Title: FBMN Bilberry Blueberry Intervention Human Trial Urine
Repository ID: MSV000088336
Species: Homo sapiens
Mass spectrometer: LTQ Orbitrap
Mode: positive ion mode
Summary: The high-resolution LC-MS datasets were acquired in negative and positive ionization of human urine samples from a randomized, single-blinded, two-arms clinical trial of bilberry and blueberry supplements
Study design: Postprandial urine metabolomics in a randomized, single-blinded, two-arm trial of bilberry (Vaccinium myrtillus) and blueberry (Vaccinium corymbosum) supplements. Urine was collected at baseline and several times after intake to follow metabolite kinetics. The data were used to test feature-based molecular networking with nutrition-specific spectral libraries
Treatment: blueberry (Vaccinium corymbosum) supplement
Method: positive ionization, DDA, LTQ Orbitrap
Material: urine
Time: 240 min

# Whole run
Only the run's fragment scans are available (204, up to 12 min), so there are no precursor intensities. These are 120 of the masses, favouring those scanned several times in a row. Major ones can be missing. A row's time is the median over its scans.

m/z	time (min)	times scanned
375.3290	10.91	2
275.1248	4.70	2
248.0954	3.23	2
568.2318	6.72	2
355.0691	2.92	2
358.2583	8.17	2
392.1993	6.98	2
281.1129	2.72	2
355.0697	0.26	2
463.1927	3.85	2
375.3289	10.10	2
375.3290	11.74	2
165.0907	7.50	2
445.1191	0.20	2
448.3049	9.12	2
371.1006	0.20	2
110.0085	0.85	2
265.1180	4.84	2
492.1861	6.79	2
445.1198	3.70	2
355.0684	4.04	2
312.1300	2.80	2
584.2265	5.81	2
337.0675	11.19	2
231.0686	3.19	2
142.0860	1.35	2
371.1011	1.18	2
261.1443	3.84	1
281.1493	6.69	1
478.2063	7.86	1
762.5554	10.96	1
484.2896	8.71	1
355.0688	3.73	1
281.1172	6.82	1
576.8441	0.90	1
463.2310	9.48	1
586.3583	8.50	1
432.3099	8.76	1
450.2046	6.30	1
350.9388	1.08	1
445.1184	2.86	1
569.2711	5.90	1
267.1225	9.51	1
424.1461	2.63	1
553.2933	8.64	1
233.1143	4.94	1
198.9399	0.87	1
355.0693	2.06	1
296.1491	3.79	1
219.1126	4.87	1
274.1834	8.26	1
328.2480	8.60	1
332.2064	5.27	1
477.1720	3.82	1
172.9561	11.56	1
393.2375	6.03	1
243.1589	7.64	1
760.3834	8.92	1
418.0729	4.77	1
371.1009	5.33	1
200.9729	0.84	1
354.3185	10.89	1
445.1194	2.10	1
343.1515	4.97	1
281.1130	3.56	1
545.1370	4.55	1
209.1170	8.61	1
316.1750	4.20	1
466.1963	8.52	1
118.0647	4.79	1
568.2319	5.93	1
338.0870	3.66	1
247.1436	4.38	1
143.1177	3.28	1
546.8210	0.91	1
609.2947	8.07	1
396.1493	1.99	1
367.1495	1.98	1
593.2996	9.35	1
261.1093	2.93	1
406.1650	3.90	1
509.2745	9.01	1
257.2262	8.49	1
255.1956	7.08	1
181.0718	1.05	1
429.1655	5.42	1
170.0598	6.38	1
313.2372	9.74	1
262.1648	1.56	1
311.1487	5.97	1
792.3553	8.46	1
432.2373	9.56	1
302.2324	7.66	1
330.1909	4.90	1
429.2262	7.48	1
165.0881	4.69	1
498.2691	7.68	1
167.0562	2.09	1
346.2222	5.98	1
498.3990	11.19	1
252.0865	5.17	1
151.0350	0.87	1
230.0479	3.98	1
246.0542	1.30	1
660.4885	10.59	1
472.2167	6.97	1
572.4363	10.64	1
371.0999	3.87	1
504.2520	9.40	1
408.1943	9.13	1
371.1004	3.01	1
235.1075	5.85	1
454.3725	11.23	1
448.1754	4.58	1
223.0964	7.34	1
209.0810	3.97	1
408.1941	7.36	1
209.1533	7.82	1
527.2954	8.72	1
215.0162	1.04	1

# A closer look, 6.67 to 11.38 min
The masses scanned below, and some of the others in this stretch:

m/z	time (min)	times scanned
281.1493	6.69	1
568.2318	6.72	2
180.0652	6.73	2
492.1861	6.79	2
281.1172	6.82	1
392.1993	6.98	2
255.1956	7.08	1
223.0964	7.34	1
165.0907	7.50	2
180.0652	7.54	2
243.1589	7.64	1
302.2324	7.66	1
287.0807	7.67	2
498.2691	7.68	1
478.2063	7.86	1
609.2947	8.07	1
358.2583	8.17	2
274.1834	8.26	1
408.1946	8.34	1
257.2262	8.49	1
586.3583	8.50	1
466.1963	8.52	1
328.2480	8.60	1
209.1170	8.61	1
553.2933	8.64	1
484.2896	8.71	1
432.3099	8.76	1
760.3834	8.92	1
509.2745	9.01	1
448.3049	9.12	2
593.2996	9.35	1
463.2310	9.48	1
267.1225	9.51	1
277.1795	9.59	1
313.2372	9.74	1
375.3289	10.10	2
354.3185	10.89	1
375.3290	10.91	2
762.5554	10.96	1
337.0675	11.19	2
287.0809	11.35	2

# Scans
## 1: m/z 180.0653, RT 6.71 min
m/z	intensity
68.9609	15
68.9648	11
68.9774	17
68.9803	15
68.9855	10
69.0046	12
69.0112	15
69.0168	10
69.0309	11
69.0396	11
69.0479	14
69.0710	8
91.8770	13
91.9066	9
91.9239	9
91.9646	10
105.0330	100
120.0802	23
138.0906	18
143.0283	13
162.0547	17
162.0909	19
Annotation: Tentatively Hippuric acid, O=C(O)CNC(=O)c1ccccc1 (C9H9NO3, [M+H]+). Much of the strong signal is not assigned to this ion.

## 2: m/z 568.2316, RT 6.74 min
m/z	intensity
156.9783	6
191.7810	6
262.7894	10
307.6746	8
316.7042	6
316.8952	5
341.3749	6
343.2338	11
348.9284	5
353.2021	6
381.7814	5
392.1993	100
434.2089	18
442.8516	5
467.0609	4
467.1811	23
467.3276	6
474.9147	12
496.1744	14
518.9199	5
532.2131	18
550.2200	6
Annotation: Tentative formulas, best first: C26H38N3O9S+, score 0.24. Mass differences fit C6H8O6 to 392.1993.

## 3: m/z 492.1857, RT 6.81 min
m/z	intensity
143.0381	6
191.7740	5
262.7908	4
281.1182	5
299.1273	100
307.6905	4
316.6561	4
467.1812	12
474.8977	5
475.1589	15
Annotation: Best ion formula, uncertain: C24H30NO10+. This scan alone may not settle the call. Confidence 0.77.
Peak assignments:
- 299.1273 = C18H19O4+
- 475.1589 = C24H27O10+

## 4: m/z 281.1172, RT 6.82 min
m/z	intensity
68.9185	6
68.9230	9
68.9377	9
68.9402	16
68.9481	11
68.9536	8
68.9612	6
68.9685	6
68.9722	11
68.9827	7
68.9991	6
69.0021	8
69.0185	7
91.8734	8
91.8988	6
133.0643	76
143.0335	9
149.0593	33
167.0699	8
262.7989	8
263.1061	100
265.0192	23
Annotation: The ion is C18H17O3+. Confidence 1.00.
Peak assignments:
- 133.0643 = C9H9O+
- 149.0593 = C9H9O2+
- 167.0699 = C9H11O3+
- 263.1061 = C18H15O2+

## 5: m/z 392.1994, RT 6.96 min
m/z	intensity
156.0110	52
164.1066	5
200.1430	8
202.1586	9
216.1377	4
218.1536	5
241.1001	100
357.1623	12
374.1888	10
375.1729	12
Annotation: [M+H]+ of C20H29N3O3S; a weak lead is CC(C)CN(CC(O)C(N)Cc1ccccc1)S(=O)(=O)c1ccc(N)cc1 or something close to it. Confidence 0.53.
Peak assignments:
- 156.0110 = C6H6NO2S+
- 164.1066 = C10H14NO+
- 200.1430 = C14H18N+
- 202.1586 = C14H20N+
- 216.1377 = C14H18NO+
- 218.1536 = C14H20NO+
- 241.1001 = C11H17N2O2S+
- 357.1623 = C20H25N2O2S+
- 374.1888 = C20H28N3O2S+
- 375.1729 = C20H27N2O3S+
Possible structures for C20H29N3O3S [M+H]+ (probability):
- CC(C)CN(CC(O)C(N)Cc1ccccc1)S(=O)(=O)c1ccc(N)cc1: 42%
- not listed: 58%

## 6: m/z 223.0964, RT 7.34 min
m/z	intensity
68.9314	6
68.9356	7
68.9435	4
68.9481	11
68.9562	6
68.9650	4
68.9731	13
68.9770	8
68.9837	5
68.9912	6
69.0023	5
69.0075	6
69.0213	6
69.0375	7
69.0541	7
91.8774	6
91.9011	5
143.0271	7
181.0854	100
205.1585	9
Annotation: The ion is C12H15O4+. Confidence 0.95.
Peak assignments:
- 181.0854 = C10H13O3+

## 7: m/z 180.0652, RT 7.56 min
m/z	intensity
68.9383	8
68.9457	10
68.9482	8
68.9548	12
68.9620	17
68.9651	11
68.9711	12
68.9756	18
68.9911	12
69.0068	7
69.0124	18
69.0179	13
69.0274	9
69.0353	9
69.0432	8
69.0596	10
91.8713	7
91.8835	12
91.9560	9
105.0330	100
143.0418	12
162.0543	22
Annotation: [M+H]+ of C9H9NO3; a weak lead is Hippuric acid, O=C(O)CNC(=O)c1ccccc1 or something close to it. Much of the strong signal is not assigned to this ion.

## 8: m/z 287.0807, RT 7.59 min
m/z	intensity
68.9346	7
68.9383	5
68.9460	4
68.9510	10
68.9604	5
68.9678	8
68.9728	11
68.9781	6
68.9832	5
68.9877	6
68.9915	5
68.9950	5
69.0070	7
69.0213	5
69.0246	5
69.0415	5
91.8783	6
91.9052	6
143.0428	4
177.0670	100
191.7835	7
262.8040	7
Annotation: Best ion formula, uncertain: C9H21O6P2+. This scan alone may not settle the call. Confidence 0.72.
Peak assignments:
- 177.0670 = C7H14O3P+
Possible structures for C9H20O6P2 [M+H]+ (probability):
- CCC1(COP(C)(=O)OC)COP(C)(=O)OC1: 24%
- not listed: 76%

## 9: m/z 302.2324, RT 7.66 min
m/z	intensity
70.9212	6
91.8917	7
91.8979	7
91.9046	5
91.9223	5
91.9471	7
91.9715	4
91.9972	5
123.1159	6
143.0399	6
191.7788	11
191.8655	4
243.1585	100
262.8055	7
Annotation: The ion is C16H32NO4+. Confidence 0.97.
Peak assignments:
- 91.9972 = CH2NO4+
- 123.1159 = C9H15+
- 243.1585 = C13H23O4+

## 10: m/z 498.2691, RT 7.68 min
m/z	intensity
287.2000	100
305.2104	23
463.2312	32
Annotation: Ion C25H40NO9+, likely [M+NH4]+ of C25H36O9; structure open. Confidence 0.98.
Peak assignments:
- 287.2000 = C19H27O2+
- 305.2104 = C19H29O3+
- 463.2312 = C25H35O8+
Possible structures for C25H36O9 [M+NH4]+ (probability):
- 11-Oxo-androsterone glucuronide, CC12CC(=O)C3C(CCC4CC(OC5OC(C(=O)O)C(O)C(O)C5O)CCC43C)C1CCC2=O: 31%
- not listed: 69%

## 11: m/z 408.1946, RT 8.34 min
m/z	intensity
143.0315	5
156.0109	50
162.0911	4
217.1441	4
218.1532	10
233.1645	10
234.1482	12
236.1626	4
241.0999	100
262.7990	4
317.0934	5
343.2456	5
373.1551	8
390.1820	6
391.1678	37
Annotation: Ion C20H30N3O4S+, likely [M+H]+ of C20H29N3O4S; structure open. Confidence 0.92. Class: Benzene and substituted derivatives.
Peak assignments:
- 156.0109 = C6H6NO2S+
- 162.0911 = C10H12NO+
- 218.1532 = C14H20NO+
- 233.1645 = C14H21N2O+
- 234.1482 = C14H20NO2+
- 391.1678 = C20H27N2O4S+

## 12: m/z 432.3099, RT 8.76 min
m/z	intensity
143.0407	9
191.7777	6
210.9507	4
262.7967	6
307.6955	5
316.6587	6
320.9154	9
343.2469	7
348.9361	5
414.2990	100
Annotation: The ion is C26H42NO4+. Confidence 0.95.
Peak assignments:
- 414.2990 = C26H40NO3+

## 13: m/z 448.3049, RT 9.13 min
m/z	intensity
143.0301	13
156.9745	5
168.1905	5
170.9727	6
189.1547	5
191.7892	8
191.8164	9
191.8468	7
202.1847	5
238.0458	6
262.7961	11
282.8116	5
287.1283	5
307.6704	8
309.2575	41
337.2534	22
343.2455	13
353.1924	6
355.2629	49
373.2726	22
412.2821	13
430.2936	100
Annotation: Ion C26H42NO5+, likely [M+H]+ of C26H41NO5; structure open. Confidence 0.90. Class: Steroids and steroid derivatives.
Peak assignments:
- 309.2575 = C23H33+
- 355.2629 = C24H35O2+
- 373.2726 = C24H37O3+
- 412.2821 = C26H38NO3+
- 430.2936 = C26H40NO4+
Possible structures for C26H41NO5 [M+H]+ (probability):
- CC(CCC(=O)NCC(=O)O)C1CCC2C3CCC4CC(O)CCC4(C)C3CC(=O)C12C (in silico): 18%
- not listed: 82%

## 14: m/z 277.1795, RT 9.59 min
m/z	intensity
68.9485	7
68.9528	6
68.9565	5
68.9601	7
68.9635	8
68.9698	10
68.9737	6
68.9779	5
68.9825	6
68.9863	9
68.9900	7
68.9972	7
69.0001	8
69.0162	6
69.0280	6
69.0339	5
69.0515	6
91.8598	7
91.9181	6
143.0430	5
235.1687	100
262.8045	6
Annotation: The ion is C17H25O3+. Confidence 0.94.
Peak assignments:
- 68.9972 = C3HO2+
- 69.0339 = C4H5O+
- 235.1687 = C15H23O2+

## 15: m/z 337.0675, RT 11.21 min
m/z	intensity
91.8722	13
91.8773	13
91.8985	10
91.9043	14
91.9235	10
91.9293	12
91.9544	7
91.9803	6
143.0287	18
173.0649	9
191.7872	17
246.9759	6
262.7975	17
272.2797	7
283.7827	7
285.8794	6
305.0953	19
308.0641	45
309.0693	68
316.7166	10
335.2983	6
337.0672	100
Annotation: Best ion formula, uncertain: C23H13OS+. This scan alone may not settle the call.

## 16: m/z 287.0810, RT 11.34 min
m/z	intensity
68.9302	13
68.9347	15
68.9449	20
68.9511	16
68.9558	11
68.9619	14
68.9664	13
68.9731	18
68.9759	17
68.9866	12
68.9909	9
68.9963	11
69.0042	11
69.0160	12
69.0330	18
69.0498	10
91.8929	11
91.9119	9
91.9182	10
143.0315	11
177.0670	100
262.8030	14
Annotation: Best ion formula, uncertain: C9H21O6P2+. This scan alone may not settle the call. Much of the strong signal is not assigned to this ion.

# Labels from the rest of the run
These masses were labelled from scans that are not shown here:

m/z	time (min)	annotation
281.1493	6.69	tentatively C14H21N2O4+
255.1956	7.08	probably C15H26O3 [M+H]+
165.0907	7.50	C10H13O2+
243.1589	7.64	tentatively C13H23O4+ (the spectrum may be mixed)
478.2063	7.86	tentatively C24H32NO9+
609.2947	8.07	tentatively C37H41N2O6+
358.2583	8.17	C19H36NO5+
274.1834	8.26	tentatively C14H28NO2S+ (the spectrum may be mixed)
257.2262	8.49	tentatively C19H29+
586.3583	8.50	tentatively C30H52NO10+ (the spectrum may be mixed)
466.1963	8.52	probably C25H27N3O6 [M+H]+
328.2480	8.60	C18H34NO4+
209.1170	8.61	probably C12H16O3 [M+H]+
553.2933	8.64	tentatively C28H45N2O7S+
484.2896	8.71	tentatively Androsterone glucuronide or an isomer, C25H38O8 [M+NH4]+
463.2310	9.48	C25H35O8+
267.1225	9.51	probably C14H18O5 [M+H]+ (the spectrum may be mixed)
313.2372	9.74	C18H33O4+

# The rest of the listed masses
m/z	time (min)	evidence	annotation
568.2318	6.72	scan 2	unassigned
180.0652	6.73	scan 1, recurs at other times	tentatively Hippuric acid, C9H9NO3 [M+H]+ (the spectrum may be mixed) (perhaps background, or a peak's tail)
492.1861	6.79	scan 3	tentatively C24H30NO10+
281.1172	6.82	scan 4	C18H17O3+
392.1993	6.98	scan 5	tentatively CC(C)CN(CC(O)C(N)Cc1ccccc1)S(=O)(=O)c1ccc(N)cc1 or an isomer, C20H29N3O3S [M+H]+
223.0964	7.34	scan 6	C12H15O4+
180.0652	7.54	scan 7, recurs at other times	tentatively Hippuric acid or an isomer, C9H9NO3 [M+H]+ (the spectrum may be mixed) (perhaps background, or a peak's tail)
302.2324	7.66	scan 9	C16H32NO4+
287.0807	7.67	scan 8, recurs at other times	tentatively C9H21O6P2+ (perhaps background, or a peak's tail)
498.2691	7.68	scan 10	probably C25H36O9 [M+NH4]+
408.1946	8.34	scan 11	probably C20H29N3O4S [M+H]+
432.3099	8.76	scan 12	C26H42NO4+
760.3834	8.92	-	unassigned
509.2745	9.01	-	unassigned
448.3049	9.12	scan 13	probably C26H41NO5 [M+H]+
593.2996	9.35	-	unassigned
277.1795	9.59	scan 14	C17H25O3+
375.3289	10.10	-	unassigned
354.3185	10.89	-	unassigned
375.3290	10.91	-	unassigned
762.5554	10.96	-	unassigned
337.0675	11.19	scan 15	tentatively C23H13OS+
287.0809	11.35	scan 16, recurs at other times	tentatively C9H21O6P2+ (the spectrum may be mixed) (perhaps background, or a peak's tail)